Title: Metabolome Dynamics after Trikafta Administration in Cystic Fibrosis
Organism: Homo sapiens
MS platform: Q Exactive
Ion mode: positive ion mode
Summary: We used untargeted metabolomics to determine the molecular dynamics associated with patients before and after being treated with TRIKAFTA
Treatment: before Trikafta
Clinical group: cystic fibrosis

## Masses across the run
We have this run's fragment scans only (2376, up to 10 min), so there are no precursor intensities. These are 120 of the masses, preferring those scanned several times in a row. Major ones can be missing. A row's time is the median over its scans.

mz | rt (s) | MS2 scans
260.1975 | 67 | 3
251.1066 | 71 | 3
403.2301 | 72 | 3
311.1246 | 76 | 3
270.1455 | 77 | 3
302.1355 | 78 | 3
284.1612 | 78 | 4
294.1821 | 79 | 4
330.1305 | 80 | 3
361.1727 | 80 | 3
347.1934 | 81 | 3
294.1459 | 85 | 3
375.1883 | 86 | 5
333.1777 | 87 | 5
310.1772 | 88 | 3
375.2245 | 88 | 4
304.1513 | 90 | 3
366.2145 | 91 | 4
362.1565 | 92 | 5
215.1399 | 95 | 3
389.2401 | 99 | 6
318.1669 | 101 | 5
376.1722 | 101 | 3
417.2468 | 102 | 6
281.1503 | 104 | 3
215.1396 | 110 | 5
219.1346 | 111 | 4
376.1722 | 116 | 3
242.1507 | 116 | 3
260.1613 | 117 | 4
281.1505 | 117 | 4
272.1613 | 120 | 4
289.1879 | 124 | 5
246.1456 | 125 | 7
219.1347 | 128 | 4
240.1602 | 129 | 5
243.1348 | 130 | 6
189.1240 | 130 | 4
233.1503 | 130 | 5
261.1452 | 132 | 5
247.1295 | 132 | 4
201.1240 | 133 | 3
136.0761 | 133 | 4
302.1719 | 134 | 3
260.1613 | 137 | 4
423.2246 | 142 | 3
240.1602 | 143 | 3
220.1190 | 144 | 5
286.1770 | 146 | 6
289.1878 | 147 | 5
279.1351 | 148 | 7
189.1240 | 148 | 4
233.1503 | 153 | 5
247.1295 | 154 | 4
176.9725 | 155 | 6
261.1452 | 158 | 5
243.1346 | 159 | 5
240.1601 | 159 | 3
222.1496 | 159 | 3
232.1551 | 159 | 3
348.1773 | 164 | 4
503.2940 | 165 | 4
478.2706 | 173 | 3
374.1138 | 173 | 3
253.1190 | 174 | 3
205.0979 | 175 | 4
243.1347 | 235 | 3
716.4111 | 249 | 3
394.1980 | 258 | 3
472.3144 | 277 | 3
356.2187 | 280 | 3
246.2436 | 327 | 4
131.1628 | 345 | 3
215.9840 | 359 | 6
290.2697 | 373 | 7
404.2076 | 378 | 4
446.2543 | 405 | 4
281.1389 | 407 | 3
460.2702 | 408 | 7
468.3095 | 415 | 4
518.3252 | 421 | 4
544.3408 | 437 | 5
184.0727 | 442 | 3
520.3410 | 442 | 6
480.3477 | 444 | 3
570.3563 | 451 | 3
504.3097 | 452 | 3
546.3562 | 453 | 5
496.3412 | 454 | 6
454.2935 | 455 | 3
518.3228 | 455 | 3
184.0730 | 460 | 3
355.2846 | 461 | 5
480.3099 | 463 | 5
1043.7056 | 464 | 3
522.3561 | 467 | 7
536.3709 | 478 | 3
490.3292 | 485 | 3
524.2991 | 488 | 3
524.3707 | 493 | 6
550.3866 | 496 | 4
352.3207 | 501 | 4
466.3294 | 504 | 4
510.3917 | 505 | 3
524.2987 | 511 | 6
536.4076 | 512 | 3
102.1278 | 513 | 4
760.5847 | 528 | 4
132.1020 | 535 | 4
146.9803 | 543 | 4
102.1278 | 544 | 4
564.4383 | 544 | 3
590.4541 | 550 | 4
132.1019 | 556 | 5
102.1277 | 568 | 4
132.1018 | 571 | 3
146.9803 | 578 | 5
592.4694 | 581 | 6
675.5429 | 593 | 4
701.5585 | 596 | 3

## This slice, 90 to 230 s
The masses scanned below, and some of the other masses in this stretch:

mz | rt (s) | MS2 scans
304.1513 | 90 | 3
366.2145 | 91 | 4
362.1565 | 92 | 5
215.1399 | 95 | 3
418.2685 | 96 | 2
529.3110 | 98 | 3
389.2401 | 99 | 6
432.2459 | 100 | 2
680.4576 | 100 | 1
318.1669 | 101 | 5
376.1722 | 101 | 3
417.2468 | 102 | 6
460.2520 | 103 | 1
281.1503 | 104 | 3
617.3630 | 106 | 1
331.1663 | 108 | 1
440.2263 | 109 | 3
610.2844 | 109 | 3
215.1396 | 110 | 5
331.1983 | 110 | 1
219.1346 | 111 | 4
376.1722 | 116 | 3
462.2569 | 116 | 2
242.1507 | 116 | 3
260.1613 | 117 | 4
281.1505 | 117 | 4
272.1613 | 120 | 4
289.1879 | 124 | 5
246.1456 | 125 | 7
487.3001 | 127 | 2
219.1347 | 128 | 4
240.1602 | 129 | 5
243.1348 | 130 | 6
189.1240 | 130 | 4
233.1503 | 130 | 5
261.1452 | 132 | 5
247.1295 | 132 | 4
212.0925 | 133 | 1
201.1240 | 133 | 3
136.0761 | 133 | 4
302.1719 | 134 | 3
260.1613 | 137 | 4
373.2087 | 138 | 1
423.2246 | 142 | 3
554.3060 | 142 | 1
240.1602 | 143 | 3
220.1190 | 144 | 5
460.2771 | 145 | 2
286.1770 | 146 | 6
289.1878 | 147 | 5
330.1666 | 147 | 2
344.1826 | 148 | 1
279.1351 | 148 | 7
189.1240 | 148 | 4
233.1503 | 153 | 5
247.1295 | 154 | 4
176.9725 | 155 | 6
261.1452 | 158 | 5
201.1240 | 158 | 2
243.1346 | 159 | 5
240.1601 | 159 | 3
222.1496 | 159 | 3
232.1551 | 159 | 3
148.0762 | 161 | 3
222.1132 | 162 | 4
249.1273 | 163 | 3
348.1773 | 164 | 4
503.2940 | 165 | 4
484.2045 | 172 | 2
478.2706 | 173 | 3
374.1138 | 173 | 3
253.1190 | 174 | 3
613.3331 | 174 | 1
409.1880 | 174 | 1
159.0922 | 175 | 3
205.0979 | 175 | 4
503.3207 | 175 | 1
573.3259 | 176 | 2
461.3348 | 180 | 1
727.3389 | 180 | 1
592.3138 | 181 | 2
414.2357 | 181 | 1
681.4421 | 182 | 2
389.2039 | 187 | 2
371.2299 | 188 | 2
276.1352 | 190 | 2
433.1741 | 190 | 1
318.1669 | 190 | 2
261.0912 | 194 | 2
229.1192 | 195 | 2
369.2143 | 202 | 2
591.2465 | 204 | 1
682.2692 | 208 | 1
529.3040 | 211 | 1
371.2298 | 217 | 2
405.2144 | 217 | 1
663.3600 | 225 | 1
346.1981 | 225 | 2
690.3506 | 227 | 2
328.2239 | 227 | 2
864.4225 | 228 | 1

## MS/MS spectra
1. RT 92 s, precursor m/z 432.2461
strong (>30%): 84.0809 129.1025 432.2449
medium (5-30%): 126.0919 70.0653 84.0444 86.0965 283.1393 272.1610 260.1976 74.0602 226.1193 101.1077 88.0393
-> Likely formula C18H33N5O7 ([M+H]+, ion C18H34N5O7+). Estimated probability 0.86.
Peak formulas, by exact mass:
70.0653 = C4H8N+
74.0602 = C3H8NO+
84.0444 = C4H6NO+
84.0809 = C5H10N+
86.0965 = C5H12N+
88.0393 = C3H6NO2+
101.1077 = C5H13N2+
126.0919 = C7H12NO+
129.1025 = C6H13N2O+
226.1193 = C10H16N3O3+
260.1976 = C12H26N3O3+ (C6H8N2O4 lost)
272.1610 = C12H22N3O4+ (C6H12N2O3 lost)
283.1393 = C12H19N4O4+ (C6H15NO3 lost)
432.2449 = precursor

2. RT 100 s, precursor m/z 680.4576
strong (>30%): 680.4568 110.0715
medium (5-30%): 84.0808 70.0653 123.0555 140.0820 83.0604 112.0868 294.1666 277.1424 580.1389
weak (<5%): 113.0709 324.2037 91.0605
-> Small ions: 140.0820 C6H10N3O+, 113.0709 C5H9N2O+, 112.0868 C5H10N3+, 84.0808 C5H10N+, 83.0604 C4H7N2+, 70.0653 C4H8N+. Often a marker: 84.0808 (lysine or pipecolate immonium), 70.0653 (proline immonium); isomers are possible.

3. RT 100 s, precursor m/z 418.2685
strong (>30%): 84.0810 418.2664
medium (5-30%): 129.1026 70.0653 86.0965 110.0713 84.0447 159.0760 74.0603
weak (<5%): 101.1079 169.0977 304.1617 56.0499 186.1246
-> Likely formula C18H35N5O6 ([M+H]+, ion C18H36N5O6+). Estimated probability 0.96. Likely class: Polypeptides.
Candidates for C18H35N5O6 [M+H]+, with the chance of each:
0.07 CC(C)CC(NC(=O)C(NC(=O)CNC(=O)C(N)CCCCN)C(C)O)C(=O)O (in silico)
0.03 CCC(C)C(NC(=O)C(NC(=O)CNC(=O)C(N)CCCCN)C(C)O)C(=O)O (in silico)
0.90 other
Peak formulas, by exact mass:
56.0499 = C3H6N+
70.0653 = C4H8N+
74.0603 = C3H8NO+
84.0447 = C4H6NO+
84.0810 = C5H10N+
86.0965 = C5H12N+
101.1079 = C5H13N2+
110.0713 = C5H8N3+
129.1026 = C6H13N2O+
159.0760 = C6H11N2O3+
169.0977 = C8H13N2O2+
186.1246 = C8H16N3O2+
304.1617 = C11H22N5O5+ (C7H14O lost)
418.2664 = precursor

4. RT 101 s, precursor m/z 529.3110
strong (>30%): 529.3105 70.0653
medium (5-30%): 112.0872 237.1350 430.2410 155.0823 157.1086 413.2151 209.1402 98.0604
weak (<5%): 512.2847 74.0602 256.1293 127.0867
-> Likely formula C22H40N8O7 ([M+H]+, ion C22H41N8O7+). Estimated probability 0.98. Likely class: Polypeptides.
Candidates for C22H40N8O7 [M+H]+, with the chance of each:
0.11 CC(C)C(NC(=O)C(NC(=O)CNC(=O)C1CCCN1C(=O)C(N)CCCNC(=N)N)C(C)O)C(=O)O (in silico)
0.89 other
Peak formulas, by exact mass:
70.0653 = C4H8N+
74.0602 = C3H8NO+
98.0604 = C5H8NO+
112.0872 = C5H10N3+
127.0867 = C6H11N2O+
155.0823 = C7H11N2O2+
157.1086 = C6H13N4O+
209.1402 = C10H17N4O+
256.1293 = C11H18N3O4+
413.2151 = C17H29N6O6+ (C5H12N2O lost)
430.2410 = C17H32N7O6+ (C5H9NO lost)
512.2847 = C22H38N7O7+ (NH3 lost)
529.3105 = precursor

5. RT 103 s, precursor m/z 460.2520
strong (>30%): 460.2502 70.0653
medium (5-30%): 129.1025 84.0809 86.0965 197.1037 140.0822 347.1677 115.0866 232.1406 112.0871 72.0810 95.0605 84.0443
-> Likely formula C18H33N7O7 ([M+H]+, ion C18H34N7O7+). Estimated probability 0.90.
Peak formulas, by exact mass:
70.0653 = C4H8N+
72.0810 = C4H10N+
84.0443 = C4H6NO+
84.0809 = C5H10N+
86.0965 = C5H12N+
95.0605 = C5H7N2+
112.0871 = C5H10N3+
115.0866 = C5H11N2O+
129.1025 = C6H13N2O+
140.0822 = C6H10N3O+
197.1037 = C8H13N4O2+
232.1406 = C8H18N5O3+
347.1677 = C12H23N6O6+ (C6H11NO lost)
460.2502 = precursor

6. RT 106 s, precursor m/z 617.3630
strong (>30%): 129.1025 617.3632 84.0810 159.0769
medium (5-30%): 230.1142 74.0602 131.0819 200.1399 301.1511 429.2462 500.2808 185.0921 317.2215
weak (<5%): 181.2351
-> [M+H]+ of C26H48N8O9; a weak lead is CC(NC(=O)CNC(=O)C(N)C(C)O)C(=O)NC(C)C(=O)NC(CCCCN)C(=O)NC(C)C(=O)NC(C(=O)O)C(C)C or something close to it. Estimated probability 0.51. Likely class: Carboxylic acids and derivatives.
Candidates for C26H48N8O9 [M+H]+, with the chance of each:
0.34 CC(NC(=O)CNC(=O)C(N)C(C)O)C(=O)NC(C)C(=O)NC(CCCCN)C(=O)NC(C)C(=O)NC(C(=O)O)C(C)C
0.66 other
Peak formulas, by exact mass:
74.0602 = C3H8NO+
84.0810 = C5H10N+
129.1025 = C6H13N2O+
131.0819 = C5H11N2O2+
159.0769 = C6H11N2O3+
185.0921 = C8H13N2O3+
200.1399 = C9H18N3O2+
429.2462 = C18H33N6O6+ (C8H16N2O3 lost)
500.2808 = C21H38N7O7+ (C5H11NO2 lost)
617.3632 = precursor

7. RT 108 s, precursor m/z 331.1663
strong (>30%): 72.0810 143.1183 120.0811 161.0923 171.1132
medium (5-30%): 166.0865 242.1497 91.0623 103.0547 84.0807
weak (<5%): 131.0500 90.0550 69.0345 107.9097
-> Composition C18H23N2O4+; not identified further. Estimated probability 0.99.
Candidates for C9H11NO2 [2M+H]+, with the chance of each:
0.23 Phenylalanine, NC(Cc1ccccc1)C(=O)O
0.77 other
Peak formulas, by exact mass:
72.0810 = C4H10N+
84.0807 = C5H10N+
90.0550 = C3H8NO2+
103.0547 = C8H7+
120.0811 = C8H10N+
131.0500 = C9H7O+
143.1183 = C7H15N2O+ (C11H8O3 lost)
161.0923 = C6H13N2O3+ (C12H10O lost)
166.0865 = C9H12NO2+ (C9H11NO2 lost)
171.1132 = C8H15N2O2+ (C10H8O2 lost)

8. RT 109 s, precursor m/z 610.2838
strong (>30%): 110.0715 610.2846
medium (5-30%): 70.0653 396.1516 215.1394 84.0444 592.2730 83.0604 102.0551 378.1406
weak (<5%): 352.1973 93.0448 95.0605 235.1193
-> Likely formula C26H39N7O10 ([M+H]+, ion C26H40N7O10+). Estimated probability 0.97.
Candidates for C26H39N7O10 [M+H]+, with the chance of each:
0.20 CC(C)C(NC(=O)C1CCCN1C(=O)C(Cc1cnc[nH]1)NC(=O)C(CCC(=O)O)NC(=O)C(N)CCC(=O)O)C(=O)O (in silico)
0.80 other
Peak formulas, by exact mass:
70.0653 = C4H8N+
83.0604 = C4H7N2+
84.0444 = C4H6NO+
93.0448 = C5H5N2+
95.0605 = C5H7N2+
102.0551 = C4H8NO2+
110.0715 = C5H8N3+
215.1394 = C10H19N2O3+
396.1516 = C16H22N5O7+
592.2730 = C26H38N7O9+ (H2O lost)
610.2846 = precursor

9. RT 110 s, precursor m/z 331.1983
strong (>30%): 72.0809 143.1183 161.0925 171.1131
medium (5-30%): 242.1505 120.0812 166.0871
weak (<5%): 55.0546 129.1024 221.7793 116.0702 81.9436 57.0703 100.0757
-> Likely formula C14H26N4O5 ([M+H]+, ion C14H27N4O5+). Estimated probability 0.99. Likely class: Polypeptides.
Candidates for C14H26N4O5 [M+H]+, with the chance of each:
0.20 CC(N)C(=O)NC(C(=O)NC(C)C(=O)NC(C)C(=O)O)C(C)C (in silico)
0.03 CC(NC(=O)C(C)NC(=O)C(C)NC(=O)C(N)C(C)C)C(=O)O (in silico)
0.77 other
Peak formulas, by exact mass:
55.0546 = C4H7+
72.0809 = C4H10N+
120.0812 = C8H10N+
143.1183 = C7H15N2O+ (C7H12N2O4 lost)
161.0925 = C6H13N2O3+ (C8H14N2O2 lost)
166.0871 = C9H12NO2+ (C5H15N3O3 lost)
171.1131 = C8H15N2O2+ (C6H12N2O3 lost)
242.1505 = C11H20N3O3+ (C3H7NO2 lost)

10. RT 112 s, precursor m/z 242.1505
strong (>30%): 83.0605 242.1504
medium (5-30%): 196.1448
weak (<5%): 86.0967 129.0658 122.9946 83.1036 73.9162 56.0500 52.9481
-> Composition C11H20N3O3+; not identified further. Estimated probability 0.99. Likely class: Carboxylic acids and derivatives.
Peak formulas, by exact mass:
83.0605 = C4H7N2+ (C7H13NO3 lost)
196.1448 = C10H18N3O+ (CH2O2 lost)
242.1504 = precursor

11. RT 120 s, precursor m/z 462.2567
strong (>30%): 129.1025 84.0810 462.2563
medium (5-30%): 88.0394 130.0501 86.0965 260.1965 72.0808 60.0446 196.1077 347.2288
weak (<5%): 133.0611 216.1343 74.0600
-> Likely formula C19H35N5O8 ([M+H]+, ion C19H36N5O8+). Estimated probability 0.98.
Candidates for C19H35N5O8 [M+H]+, with the chance of each:
0.14 CC(C)CC(NC(=O)C(CCCCN)NC(=O)C(CO)NC(=O)C(N)CC(=O)O)C(=O)O (in silico)
0.07 CCC(C)C(NC(=O)C(CCCCN)NC(=O)C(CO)NC(=O)C(N)CC(=O)O)C(=O)O (in silico)
0.79 other
Peak formulas, by exact mass:
60.0446 = C2H6NO+
72.0808 = C4H10N+
74.0600 = C3H8NO+
84.0810 = C5H10N+
86.0965 = C5H12N+
88.0394 = C3H6NO2+
129.1025 = C6H13N2O+
130.0501 = C5H8NO3+
133.0611 = C4H9N2O3+
196.1077 = C9H14N3O2+
216.1343 = C9H18N3O3+
260.1965 = C12H26N3O3+
347.2288 = C15H31N4O5+ (C4H5NO3 lost)
462.2563 = precursor

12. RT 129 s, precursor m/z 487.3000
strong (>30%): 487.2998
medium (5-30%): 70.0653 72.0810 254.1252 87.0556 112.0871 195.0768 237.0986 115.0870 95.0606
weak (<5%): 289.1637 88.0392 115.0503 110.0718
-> Likely formula C20H38N8O6 ([M+H]+, ion C20H39N8O6+). Estimated probability 0.98. Likely class: Polypeptides.
Candidates for C20H38N8O6 [M+H]+, with the chance of each:
0.17 CC(C)C(NC(=O)C(NC(=O)C(CCCNC(=N)N)NC(=O)C(N)CC(N)=O)C(C)C)C(=O)O (in silico)
0.83 other
Peak formulas, by exact mass:
70.0653 = C4H8N+
72.0810 = C4H10N+
87.0556 = C3H7N2O+
88.0392 = C3H6NO2+
95.0606 = C5H7N2+
110.0718 = C5H8N3+
112.0871 = C5H10N3+
115.0503 = C4H7N2O2+
115.0870 = C5H11N2O+
195.0768 = C9H11N2O3+
237.0986 = C10H13N4O3+
254.1252 = C10H16N5O3+
487.2998 = precursor

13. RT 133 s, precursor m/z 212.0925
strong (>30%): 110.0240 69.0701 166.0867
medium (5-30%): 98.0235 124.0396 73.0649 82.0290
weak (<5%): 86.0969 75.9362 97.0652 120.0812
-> Composition C10H14NO4+; not identified further. Estimated probability 1.00.
Peak formulas, by exact mass:
69.0701 = C5H9+ (C5H5NO4 lost)
73.0649 = C4H9O+ (C6H5NO3 lost)
82.0290 = C4H4NO+ (C6H10O3 lost)
97.0652 = C6H9O+ (C4H5NO3 lost)
98.0235 = C4H4NO2+ (C6H10O2 lost)
110.0240 = C5H4NO2+ (C5H10O2 lost)
124.0396 = C6H6NO2+ (C4H8O2 lost)
166.0867 = C9H12NO2+ (CH2O2 lost)

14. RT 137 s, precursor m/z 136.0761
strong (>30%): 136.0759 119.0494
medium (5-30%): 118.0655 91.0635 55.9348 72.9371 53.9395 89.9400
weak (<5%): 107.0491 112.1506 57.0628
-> Composition C8H10NO+; not identified further. Estimated probability 0.99.
Peak formulas, by exact mass:
107.0491 = C7H7O+ (CH3N lost)
118.0655 = C8H8N+ (H2O lost)
119.0494 = C8H7O+ (NH3 lost)
136.0759 = precursor

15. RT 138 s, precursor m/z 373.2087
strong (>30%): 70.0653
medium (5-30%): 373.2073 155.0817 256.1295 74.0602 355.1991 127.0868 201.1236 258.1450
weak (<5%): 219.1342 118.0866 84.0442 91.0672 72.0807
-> Likely formula C16H28N4O6 ([M+H]+, ion C16H29N4O6+). Estimated probability 0.97.
Candidates for C16H28N4O6 [M+H]+, with the chance of each:
0.22 CC(C)C(NC(=O)C(NC(=O)CNC(=O)C1CCCN1)C(C)O)C(=O)O (in silico)
0.78 other
Peak formulas, by exact mass:
70.0653 = C4H8N+
74.0602 = C3H8NO+
118.0866 = C5H12NO2+
127.0868 = C6H11N2O+
155.0817 = C7H11N2O2+
201.1236 = C9H17N2O3+ (C7H12N2O3 lost)
219.1342 = C9H19N2O4+ (C7H10N2O2 lost)
256.1295 = C11H18N3O4+ (C5H11NO2 lost)
258.1450 = C11H20N3O4+ (C5H9NO2 lost)
355.1991 = C16H27N4O5+ (H2O lost)
373.2073 = precursor

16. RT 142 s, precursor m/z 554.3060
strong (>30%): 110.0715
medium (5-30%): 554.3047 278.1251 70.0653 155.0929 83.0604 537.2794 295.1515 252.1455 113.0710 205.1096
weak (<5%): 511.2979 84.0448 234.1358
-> Ranked ion formulas (unconfirmed): C23H40N9O7+, score 0.88; C25H45N3NaO9+, score 0.08. Assuming C23H40N9O7+: assigned ions: 537.2794 C23H37N8O7+, 511.2979 C22H39N8O6+, 234.1358 C11H16N5O+, 205.1096 C10H13N4O+, 155.0929 C6H11N4O+, 113.0710 C5H9N2O+, 110.0715 C5H8N3+, 84.0448 C4H6NO+, 83.0604 C4H7N2+, 70.0653 C4H8N+.

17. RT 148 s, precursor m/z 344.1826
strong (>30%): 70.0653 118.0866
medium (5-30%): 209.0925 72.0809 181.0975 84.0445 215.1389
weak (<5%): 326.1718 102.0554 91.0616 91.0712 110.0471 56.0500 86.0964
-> Likely formula C15H25N3O6 ([M+H]+, ion C15H26N3O6+). Estimated probability 1.00.
Candidates for C15H25N3O6 [M+H]+, with the chance of each:
0.25 Glu-Pro-Val, CC(C)C(NC(=O)C1CCCN1C(=O)C(N)CCC(=O)O)C(=O)O
0.12 Glu-Val-Pro, CC(C)C(NC(=O)C(N)CCC(=O)O)C(=O)N1CCCC1C(=O)O
0.63 other
Peak formulas, by exact mass:
70.0653 = C4H8N+
72.0809 = C4H10N+
84.0445 = C4H6NO+
118.0866 = C5H12NO2+
181.0975 = C9H13N2O2+ (C6H13NO4 lost)
209.0925 = C10H13N2O3+ (C5H13NO3 lost)
215.1389 = C10H19N2O3+ (C5H7NO3 lost)
326.1718 = C15H24N3O5+ (H2O lost)

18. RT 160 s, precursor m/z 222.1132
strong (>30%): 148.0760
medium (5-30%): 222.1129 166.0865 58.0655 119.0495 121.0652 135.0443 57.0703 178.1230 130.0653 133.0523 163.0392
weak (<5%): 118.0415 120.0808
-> Composition C12H16NO3+; not identified further. Estimated probability 0.99.
Peak formulas, by exact mass:
57.0703 = C4H9+ (C8H7NO3 lost)
58.0655 = C3H8N+ (C9H8O3 lost)
119.0495 = C8H7O+ (C4H9NO2 lost)
120.0808 = C8H10N+ (C4H6O3 lost)
121.0652 = C8H9O+ (C4H7NO2 lost)
130.0653 = C9H8N+ (C3H8O3 lost)
135.0443 = C8H7O2+ (C4H9NO lost)
148.0760 = C9H10NO+ (C3H6O2 lost)
163.0392 = C9H7O3+ (C3H9N lost)
166.0865 = C9H12NO2+ (C3H4O lost)
178.1230 = C11H16NO+ (CO2 lost)
222.1129 = precursor

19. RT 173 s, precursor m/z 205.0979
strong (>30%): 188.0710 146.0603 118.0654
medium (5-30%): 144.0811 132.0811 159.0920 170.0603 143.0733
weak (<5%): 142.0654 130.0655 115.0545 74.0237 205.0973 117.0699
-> C11H12N2O2, seen as [M+H]+. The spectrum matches Tryptophan, NC(Cc1c[nH]c2ccccc12)C(=O)O (MSI level 2). A positional isomer or stereoisomer could give the same spectrum.
Peak formulas, by exact mass:
74.0237 = C2H4NO2+ (C9H9N lost)
115.0545 = C9H7+ (C2H6N2O2 lost)
117.0699 = C9H9+ (C2H4N2O2 lost)
118.0654 = C8H8N+ (piece *c1c[nH]c2ccccc12)
130.0655 = C9H8N+ indolylmethyl (quinolinium)
132.0811 = C9H10N+ (piece *Cc1c[nH]c2ccccc12)
142.0654 = C10H8N+ (CH5NO2 lost)
144.0811 = C10H10N+ (CH3NO2 lost)
146.0603 = C9H8NO+ (C2H5NO lost)
159.0920 = C10H11N2+ tryptophan immonium
170.0603 = C11H8NO+ (H2O + NH3 lost)
188.0710 = C11H10NO2+ (NH3 lost)
205.0973 = precursor

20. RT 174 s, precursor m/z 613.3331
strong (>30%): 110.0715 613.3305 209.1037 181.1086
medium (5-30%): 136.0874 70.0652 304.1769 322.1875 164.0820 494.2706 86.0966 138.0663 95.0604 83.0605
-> Small ions: 138.0663 C6H8N3O+, 95.0604 C5H7N2+, 86.0966 C5H12N+, 83.0605 C4H7N2+, 70.0652 C4H8N+. Often a marker: 70.0652 (proline immonium); isomers are possible.

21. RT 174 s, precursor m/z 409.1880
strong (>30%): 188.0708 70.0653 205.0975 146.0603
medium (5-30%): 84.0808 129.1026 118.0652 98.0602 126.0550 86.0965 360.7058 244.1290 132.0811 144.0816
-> Comes out with scan 19, and the two masses fit one molecule, C11H12N2O2, as [M+H]+ there and [2M+H]+ here. C11H12N2O2, [2M+H]+: Tryptophan or an isomer (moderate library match). NC(Cc1c[nH]c2ccccc12)C(=O)O.
Peak formulas, by exact mass:
118.0652 = C8H8N+
132.0811 = C9H10N+
144.0816 = C10H10N+
146.0603 = C9H8NO+
188.0708 = C11H10NO2+
205.0975 = C11H13N2O2+

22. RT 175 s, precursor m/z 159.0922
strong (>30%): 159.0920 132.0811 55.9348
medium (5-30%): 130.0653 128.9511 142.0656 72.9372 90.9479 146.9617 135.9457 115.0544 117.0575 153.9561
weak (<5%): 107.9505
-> Composition C10H11N2+; not identified further. Estimated probability 0.96.
Peak formulas, by exact mass:
115.0544 = C9H7+ (CH4N2 lost)
117.0575 = C8H7N+•
130.0653 = C9H8N+ (CH3N lost)
132.0811 = C9H10N+ (HCN lost)
142.0656 = C10H8N+ (NH3 lost)
159.0920 = precursor

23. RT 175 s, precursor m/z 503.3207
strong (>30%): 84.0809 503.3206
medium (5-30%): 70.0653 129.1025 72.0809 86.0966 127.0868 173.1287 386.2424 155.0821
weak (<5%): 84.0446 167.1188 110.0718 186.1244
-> Small ions: 86.0966 C5H12N+, 84.0809 C5H10N+, 72.0809 C4H10N+, 70.0653 C4H8N+. Often a marker: 84.0809 (lysine or pipecolate immonium), 70.0653 (proline immonium); isomers are possible. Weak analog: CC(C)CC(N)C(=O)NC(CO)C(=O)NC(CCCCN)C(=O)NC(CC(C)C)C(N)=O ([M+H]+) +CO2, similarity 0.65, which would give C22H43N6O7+.

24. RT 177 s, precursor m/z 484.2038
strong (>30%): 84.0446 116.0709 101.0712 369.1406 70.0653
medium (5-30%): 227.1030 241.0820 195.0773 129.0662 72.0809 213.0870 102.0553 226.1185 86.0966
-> Likely formula C20H29N5O9 ([M+H]+, ion C20H30N5O9+). Estimated probability 0.90.
Candidates for C20H29N5O9 [M+H]+, with the chance of each:
0.12 NC(=O)CCC(NC(=O)C(CCC(=O)O)NC(=O)C1CCC(=O)N1)C(=O)N1CCCC1C(=O)O (in silico)
0.88 other
Peak formulas, by exact mass:
70.0653 = C4H8N+
72.0809 = C4H10N+
84.0446 = C4H6NO+
86.0966 = C5H12N+
101.0712 = C4H9N2O+
102.0553 = C4H8NO2+
116.0709 = C5H10NO2+
129.0662 = C5H9N2O2+
195.0773 = C9H11N2O3+
213.0870 = C9H13N2O4+
226.1185 = C10H16N3O3+
227.1030 = C10H15N2O4+
241.0820 = C10H13N2O5+
369.1406 = C15H21N4O7+ (C5H9NO2 lost)

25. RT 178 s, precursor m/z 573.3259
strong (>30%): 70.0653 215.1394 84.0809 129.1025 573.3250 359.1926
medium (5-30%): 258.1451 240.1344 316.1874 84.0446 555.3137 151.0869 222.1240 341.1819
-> Likely formula C25H44N6O9 ([M+H]+, ion C25H45N6O9+). Estimated probability 1.00.
Candidates for C25H44N6O9 [M+H]+, with the chance of each:
0.15 CC(C)C(NC(=O)C1CCCN1C(=O)C(NC(=O)C(CCCCN)NC(=O)C(N)CCC(=O)O)C(C)O)C(=O)O (in silico)
0.85 other
Peak formulas, by exact mass:
70.0653 = C4H8N+
84.0446 = C4H6NO+
84.0809 = C5H10N+
129.1025 = C6H13N2O+
151.0869 = C8H11N2O+
215.1394 = C10H19N2O3+
222.1240 = C11H16N3O2+
240.1344 = C11H18N3O3+
258.1451 = C11H20N3O4+
316.1874 = C14H26N3O5+
359.1926 = C15H27N4O6+
555.3137 = C25H43N6O8+ (H2O lost)
573.3250 = precursor

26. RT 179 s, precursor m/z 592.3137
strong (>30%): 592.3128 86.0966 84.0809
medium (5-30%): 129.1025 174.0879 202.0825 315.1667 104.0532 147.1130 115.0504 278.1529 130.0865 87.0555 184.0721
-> Likely formula C24H45N7O8S ([M+H]+, ion C24H46N7O8S+). Estimated probability 0.97.
Candidates for C24H45N7O8S [M+H]+, with the chance of each:
0.44 CCC(C)C(NC(=O)C(CO)NC(=O)C(N)CC(N)=O)C(=O)NC(CCSC)C(=O)NC(CCCCN)C(=O)O
0.56 other
Peak formulas, by exact mass:
84.0809 = C5H10N+
86.0966 = C5H12N+
87.0555 = C3H7N2O+
104.0532 = C4H10NS+
115.0504 = C4H7N2O2+
129.1025 = C6H13N2O+
130.0865 = C6H12NO2+
147.1130 = C6H15N2O2+
174.0879 = C6H12N3O3+
202.0825 = C7H12N3O4+
315.1667 = C13H23N4O5+
592.3128 = precursor

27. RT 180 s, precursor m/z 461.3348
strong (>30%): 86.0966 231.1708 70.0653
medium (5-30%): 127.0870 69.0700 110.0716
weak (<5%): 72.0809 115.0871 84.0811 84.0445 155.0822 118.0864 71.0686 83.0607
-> Composition C22H45N4O6+; not identified further. Estimated probability 1.00.
Peak formulas, by exact mass:
69.0700 = C5H9+
70.0653 = C4H8N+
86.0966 = C5H12N+
110.0716 = C5H8N3+
127.0870 = C6H11N2O+
231.1708 = C11H23N2O3+

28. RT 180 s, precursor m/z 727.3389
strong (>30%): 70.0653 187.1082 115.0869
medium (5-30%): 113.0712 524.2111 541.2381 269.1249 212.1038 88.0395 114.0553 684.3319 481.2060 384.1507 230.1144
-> Small ions: 115.0869 C5H11N2O+, 114.0553 C5H8NO2+, 113.0712 C5H9N2O+, 88.0395 C3H6NO2+, 70.0653 C4H8N+. Often a marker: 70.0653 (proline immonium); isomers are possible. Ranked ion formulas (unconfirmed): C45H47N2O7+, score 0.10.

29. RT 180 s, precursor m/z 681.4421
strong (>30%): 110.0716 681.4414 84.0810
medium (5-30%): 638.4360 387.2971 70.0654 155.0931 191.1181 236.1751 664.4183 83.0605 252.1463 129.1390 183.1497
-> Likely formula C31H56N10O7 ([M+H]+, ion C31H57N10O7+). Estimated probability 0.96.
Peak formulas, by exact mass:
70.0654 = C4H8N+
83.0605 = C4H7N2+
84.0810 = C5H10N+
110.0716 = C5H8N3+
129.1390 = C7H17N2+
155.0931 = C6H11N4O+
183.1497 = C10H19N2O+
191.1181 = C11H15N2O+
252.1463 = C11H18N5O2+
638.4360 = C30H56N9O6+ (HNCO lost)
664.4183 = C31H54N9O7+ (NH3 lost)
681.4414 = precursor

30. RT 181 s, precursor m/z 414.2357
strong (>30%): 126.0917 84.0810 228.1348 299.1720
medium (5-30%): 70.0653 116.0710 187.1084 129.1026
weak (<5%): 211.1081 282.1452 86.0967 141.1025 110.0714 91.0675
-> Likely formula C18H31N5O6 ([M+H]+, ion C18H32N5O6+). Estimated probability 1.00.
Peak formulas, by exact mass:
70.0653 = C4H8N+
84.0810 = C5H10N+
116.0710 = C5H10NO2+
126.0917 = C7H12NO+
129.1026 = C6H13N2O+
187.1084 = C8H15N2O3+
211.1081 = C10H15N2O3+
228.1348 = C10H18N3O3+ (C8H14N2O3 lost)
299.1720 = C13H23N4O4+ (C5H9NO2 lost)

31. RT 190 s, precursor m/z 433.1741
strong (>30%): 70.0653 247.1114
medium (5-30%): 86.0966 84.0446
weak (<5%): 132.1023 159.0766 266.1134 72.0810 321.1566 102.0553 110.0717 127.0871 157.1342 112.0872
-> Small ions: 86.0966 C5H12N+, 84.0446 C4H6NO+, 70.0653 C4H8N+. Often a marker: 70.0653 (proline immonium); isomers are possible.

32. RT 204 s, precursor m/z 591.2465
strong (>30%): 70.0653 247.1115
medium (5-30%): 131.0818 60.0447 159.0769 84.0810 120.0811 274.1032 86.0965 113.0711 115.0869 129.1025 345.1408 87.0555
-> Small ions: 159.0769 C6H11N2O3+, 131.0818 C5H11N2O2+, 120.0811 C8H10N+, 115.0869 C5H11N2O+, 113.0711 C5H9N2O+, 87.0555 C3H7N2O+, 86.0965 C5H12N+, 84.0810 C5H10N+, 70.0653 C4H8N+, 60.0447 C2H6NO+. Often a marker: 70.0653 (proline immonium); isomers are possible.

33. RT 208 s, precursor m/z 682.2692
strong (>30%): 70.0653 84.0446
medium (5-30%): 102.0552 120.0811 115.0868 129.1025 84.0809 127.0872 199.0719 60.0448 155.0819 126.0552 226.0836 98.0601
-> Small ions: 155.0819 C7H11N2O2+, 127.0872 C6H11N2O+, 120.0811 C8H10N+, 115.0868 C5H11N2O+, 102.0552 C4H8NO2+, 84.0809 C5H10N+, 84.0446 C4H6NO+, 70.0653 C4H8N+, 60.0448 C2H6NO+. Often a marker: 84.0446 (glutamate or glutamine fragment), 70.0653 (proline immonium); isomers are possible. Ranked ion formulas (unconfirmed): C27H44N3O17+, score 0.09.

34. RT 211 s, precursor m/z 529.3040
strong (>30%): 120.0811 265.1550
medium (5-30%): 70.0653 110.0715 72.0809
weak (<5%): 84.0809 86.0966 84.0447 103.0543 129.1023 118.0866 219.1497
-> [2M+H]+ of C14H20N2O3; a weak lead is Valylphenylalanine, CC(C)C(N)C(=O)NC(Cc1ccccc1)C(=O)O or something close to it. Estimated probability 0.63. Likely class: Carboxylic acids and derivatives. This ion alone may not settle the call.
Peak formulas, by exact mass:
70.0653 = C4H8N+
72.0809 = C4H10N+
110.0715 = C5H8N3+
120.0811 = C8H10N+
265.1550 = C14H21N2O3+

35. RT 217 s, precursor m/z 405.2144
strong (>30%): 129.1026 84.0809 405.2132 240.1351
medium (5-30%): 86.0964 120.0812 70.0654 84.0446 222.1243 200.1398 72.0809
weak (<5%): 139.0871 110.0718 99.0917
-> Tentative composition C18H30N4NaO5+. This ion alone may not settle the call. Estimated probability 0.55.
Peak formulas, by exact mass:
70.0654 = C4H8N+
72.0809 = C4H10N+
84.0446 = C4H6NO+
84.0809 = C5H10N+
86.0964 = C5H12N+
120.0812 = C8H10N+
129.1026 = C6H13N2O+
139.0871 = C7H11N2O+
200.1398 = C9H18N3O2+
222.1243 = C11H16N3O2+ (C7H14NNaO3 lost)
405.2132 = precursor

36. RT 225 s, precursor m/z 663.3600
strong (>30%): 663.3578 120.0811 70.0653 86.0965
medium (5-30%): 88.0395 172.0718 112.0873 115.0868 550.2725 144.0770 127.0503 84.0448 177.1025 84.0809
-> Small ions: 127.0503 C5H7N2O2+, 120.0811 C8H10N+, 115.0868 C5H11N2O+, 88.0395 C3H6NO2+, 86.0965 C5H12N+, 84.0809 C5H10N+, 84.0448 C4H6NO+, 70.0653 C4H8N+. Often a marker: 120.0811 (phenylalanine immonium), 86.0965 (leucine or isoleucine immonium), 70.0653 (proline immonium); isomers are possible.

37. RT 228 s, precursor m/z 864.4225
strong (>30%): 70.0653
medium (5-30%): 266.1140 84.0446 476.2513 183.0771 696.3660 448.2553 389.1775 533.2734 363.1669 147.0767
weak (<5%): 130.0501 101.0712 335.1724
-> Tentative composition C37H58N11O13+. Estimated probability 0.60.
Peak formulas, by exact mass:
70.0653 = C4H8N+
84.0446 = C4H6NO+
101.0712 = C4H9N2O+
130.0501 = C5H8NO3+
147.0767 = C5H11N2O3+
183.0771 = C8H11N2O3+

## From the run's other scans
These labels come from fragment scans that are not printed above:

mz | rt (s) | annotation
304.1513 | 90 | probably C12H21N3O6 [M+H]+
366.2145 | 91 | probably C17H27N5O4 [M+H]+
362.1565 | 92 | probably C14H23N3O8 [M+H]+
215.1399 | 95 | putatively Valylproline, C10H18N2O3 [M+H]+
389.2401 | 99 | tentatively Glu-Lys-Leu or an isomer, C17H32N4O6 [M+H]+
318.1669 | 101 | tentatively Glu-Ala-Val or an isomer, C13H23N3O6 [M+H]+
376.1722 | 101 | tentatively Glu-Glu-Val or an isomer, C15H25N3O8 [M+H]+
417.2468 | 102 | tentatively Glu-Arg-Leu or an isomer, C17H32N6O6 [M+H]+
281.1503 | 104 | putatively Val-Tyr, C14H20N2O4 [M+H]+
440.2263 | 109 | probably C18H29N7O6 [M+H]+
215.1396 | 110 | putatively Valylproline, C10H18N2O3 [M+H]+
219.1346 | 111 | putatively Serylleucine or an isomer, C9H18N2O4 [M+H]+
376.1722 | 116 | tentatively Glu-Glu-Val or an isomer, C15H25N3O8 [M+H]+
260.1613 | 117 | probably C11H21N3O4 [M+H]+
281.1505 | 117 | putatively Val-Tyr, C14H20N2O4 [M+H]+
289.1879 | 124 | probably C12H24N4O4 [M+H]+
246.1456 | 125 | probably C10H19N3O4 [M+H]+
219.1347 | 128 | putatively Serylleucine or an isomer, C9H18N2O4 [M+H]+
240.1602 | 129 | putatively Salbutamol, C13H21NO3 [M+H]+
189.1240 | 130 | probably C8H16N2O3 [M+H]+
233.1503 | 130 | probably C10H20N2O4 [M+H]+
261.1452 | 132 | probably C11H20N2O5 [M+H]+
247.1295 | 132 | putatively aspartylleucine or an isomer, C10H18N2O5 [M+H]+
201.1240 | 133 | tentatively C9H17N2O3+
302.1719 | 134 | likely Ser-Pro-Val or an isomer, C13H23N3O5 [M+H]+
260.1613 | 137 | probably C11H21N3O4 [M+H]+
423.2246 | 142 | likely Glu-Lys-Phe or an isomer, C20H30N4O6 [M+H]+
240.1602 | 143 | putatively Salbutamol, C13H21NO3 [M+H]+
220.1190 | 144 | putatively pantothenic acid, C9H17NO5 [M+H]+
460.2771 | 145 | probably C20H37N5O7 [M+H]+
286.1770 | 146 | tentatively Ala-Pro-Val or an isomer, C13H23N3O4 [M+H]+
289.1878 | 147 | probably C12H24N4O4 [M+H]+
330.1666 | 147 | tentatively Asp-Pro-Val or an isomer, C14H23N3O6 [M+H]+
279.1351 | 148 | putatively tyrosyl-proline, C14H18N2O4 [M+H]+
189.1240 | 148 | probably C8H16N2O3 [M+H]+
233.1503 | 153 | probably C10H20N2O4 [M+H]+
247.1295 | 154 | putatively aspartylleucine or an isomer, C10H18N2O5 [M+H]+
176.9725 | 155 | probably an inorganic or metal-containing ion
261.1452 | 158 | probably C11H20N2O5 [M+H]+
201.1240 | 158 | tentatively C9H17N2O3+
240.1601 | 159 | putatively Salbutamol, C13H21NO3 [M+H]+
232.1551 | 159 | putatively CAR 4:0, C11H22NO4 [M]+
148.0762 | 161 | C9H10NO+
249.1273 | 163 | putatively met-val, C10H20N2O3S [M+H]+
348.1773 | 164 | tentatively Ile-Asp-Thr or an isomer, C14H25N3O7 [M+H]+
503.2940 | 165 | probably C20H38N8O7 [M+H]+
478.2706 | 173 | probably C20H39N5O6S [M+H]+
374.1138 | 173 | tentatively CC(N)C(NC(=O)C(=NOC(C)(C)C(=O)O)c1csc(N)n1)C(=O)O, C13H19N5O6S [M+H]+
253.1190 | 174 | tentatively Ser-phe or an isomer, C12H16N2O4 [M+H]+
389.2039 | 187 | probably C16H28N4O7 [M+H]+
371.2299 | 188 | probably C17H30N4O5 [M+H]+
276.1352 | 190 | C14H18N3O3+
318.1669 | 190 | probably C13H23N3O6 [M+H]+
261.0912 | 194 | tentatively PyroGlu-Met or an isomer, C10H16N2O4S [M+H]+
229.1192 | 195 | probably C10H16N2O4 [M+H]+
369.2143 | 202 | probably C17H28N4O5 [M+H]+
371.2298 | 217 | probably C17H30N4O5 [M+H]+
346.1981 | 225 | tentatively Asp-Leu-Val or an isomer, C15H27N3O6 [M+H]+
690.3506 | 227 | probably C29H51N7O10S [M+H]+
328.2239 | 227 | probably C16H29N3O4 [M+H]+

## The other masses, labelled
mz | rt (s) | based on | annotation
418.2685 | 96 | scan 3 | probably C18H35N5O6 [M+H]+
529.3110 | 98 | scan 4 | probably C22H40N8O7 [M+H]+
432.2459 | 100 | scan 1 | probably C18H33N5O7 [M+H]+
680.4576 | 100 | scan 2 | no label
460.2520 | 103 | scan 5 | probably C18H33N7O7 [M+H]+
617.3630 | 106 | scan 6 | tentatively CC(NC(=O)CNC(=O)C(N)C(C)O)C(=O)NC(C)C(=O)NC(CCCCN)C(=O)NC(C)C(=O)NC(C(=O)O)C(C)C or an isomer, C26H48N8O9 [M+H]+
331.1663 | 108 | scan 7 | C18H23N2O4+
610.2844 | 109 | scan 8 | probably C26H39N7O10 [M+H]+
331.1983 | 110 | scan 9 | probably C14H26N4O5 [M+H]+
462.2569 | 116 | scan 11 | probably C19H35N5O8 [M+H]+
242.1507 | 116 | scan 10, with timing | probably [M+H-H2O]+ of the molecule that gives 260.1613 (C11H21N3O4)
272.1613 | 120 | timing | probably [M+H-NH3]+ of the molecule that gives 289.1879 (C12H24N4O4)
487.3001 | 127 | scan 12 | probably C20H38N8O6 [M+H]+
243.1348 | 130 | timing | probably [M+H-H2O]+ of the molecule that gives 261.1452 (C11H20N2O5)
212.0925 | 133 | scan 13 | C10H14NO4+
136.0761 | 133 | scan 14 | C8H10NO+
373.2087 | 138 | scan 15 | probably C16H28N4O6 [M+H]+
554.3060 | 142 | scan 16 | no label
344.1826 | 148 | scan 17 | probably C15H25N3O6 [M+H]+
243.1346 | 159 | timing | probably [M+H-H2O]+ of the molecule that gives 261.1452 (C11H20N2O5)
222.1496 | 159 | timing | probably [M+H-H2O]+ of the molecule that gives 240.1601 (putatively Salbutamol)
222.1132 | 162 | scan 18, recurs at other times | C12H16NO3+ (perhaps background, or a peak's tail)
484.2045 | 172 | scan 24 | probably C20H29N5O9 [M+H]+
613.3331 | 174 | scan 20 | no label
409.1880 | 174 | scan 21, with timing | probably [2M+H]+ of the molecule that gives 205.0979 (putatively Tryptophan)
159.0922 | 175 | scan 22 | C10H11N2+
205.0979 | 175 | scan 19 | putatively Tryptophan, C11H12N2O2 [M+H]+
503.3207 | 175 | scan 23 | no label
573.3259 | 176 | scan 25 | probably C25H44N6O9 [M+H]+
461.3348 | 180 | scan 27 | C22H45N4O6+
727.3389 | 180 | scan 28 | no label
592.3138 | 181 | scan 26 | probably C24H45N7O8S [M+H]+
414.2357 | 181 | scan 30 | probably C18H31N5O6 [M+H]+
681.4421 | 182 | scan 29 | probably C31H56N10O7 [M+H]+
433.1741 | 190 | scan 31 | no label
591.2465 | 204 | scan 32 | no label
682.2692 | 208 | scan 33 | no label
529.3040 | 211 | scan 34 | tentatively Valylphenylalanine or an isomer, C14H20N2O3 [2M+H]+
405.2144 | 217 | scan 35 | tentatively C18H30N4NaO5+
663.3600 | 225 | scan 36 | no label
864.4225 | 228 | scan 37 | tentatively C37H58N11O13+

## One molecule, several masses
- At 117 s, 2 masses probably come from one molecule, C11H21N3O4: 260.1613 [M+H]+ and 242.1507 [M+H-H2O]+.
- At 124 s, 2 masses probably come from one molecule, C12H24N4O4: 289.1879 [M+H]+ and 272.1613 [M+H-NH3]+.
- At 132 s, 2 masses probably come from one molecule, C11H20N2O5: 261.1452 [M+H]+ and 243.1348 [M+H-H2O]+.
- At 158 s, 2 masses probably come from one molecule, C11H20N2O5: 261.1452 [M+H]+ and 243.1346 [M+H-H2O]+.
- At 159 s, 2 masses probably come from one molecule, putatively Salbutamol (C13H21NO3): 240.1601 [M+H]+ and 222.1496 [M+H-H2O]+.
- At 175 s, 2 masses probably come from one molecule, putatively Tryptophan (C11H12N2O2): 205.0979 [M+H]+ and 409.1880 [2M+H]+.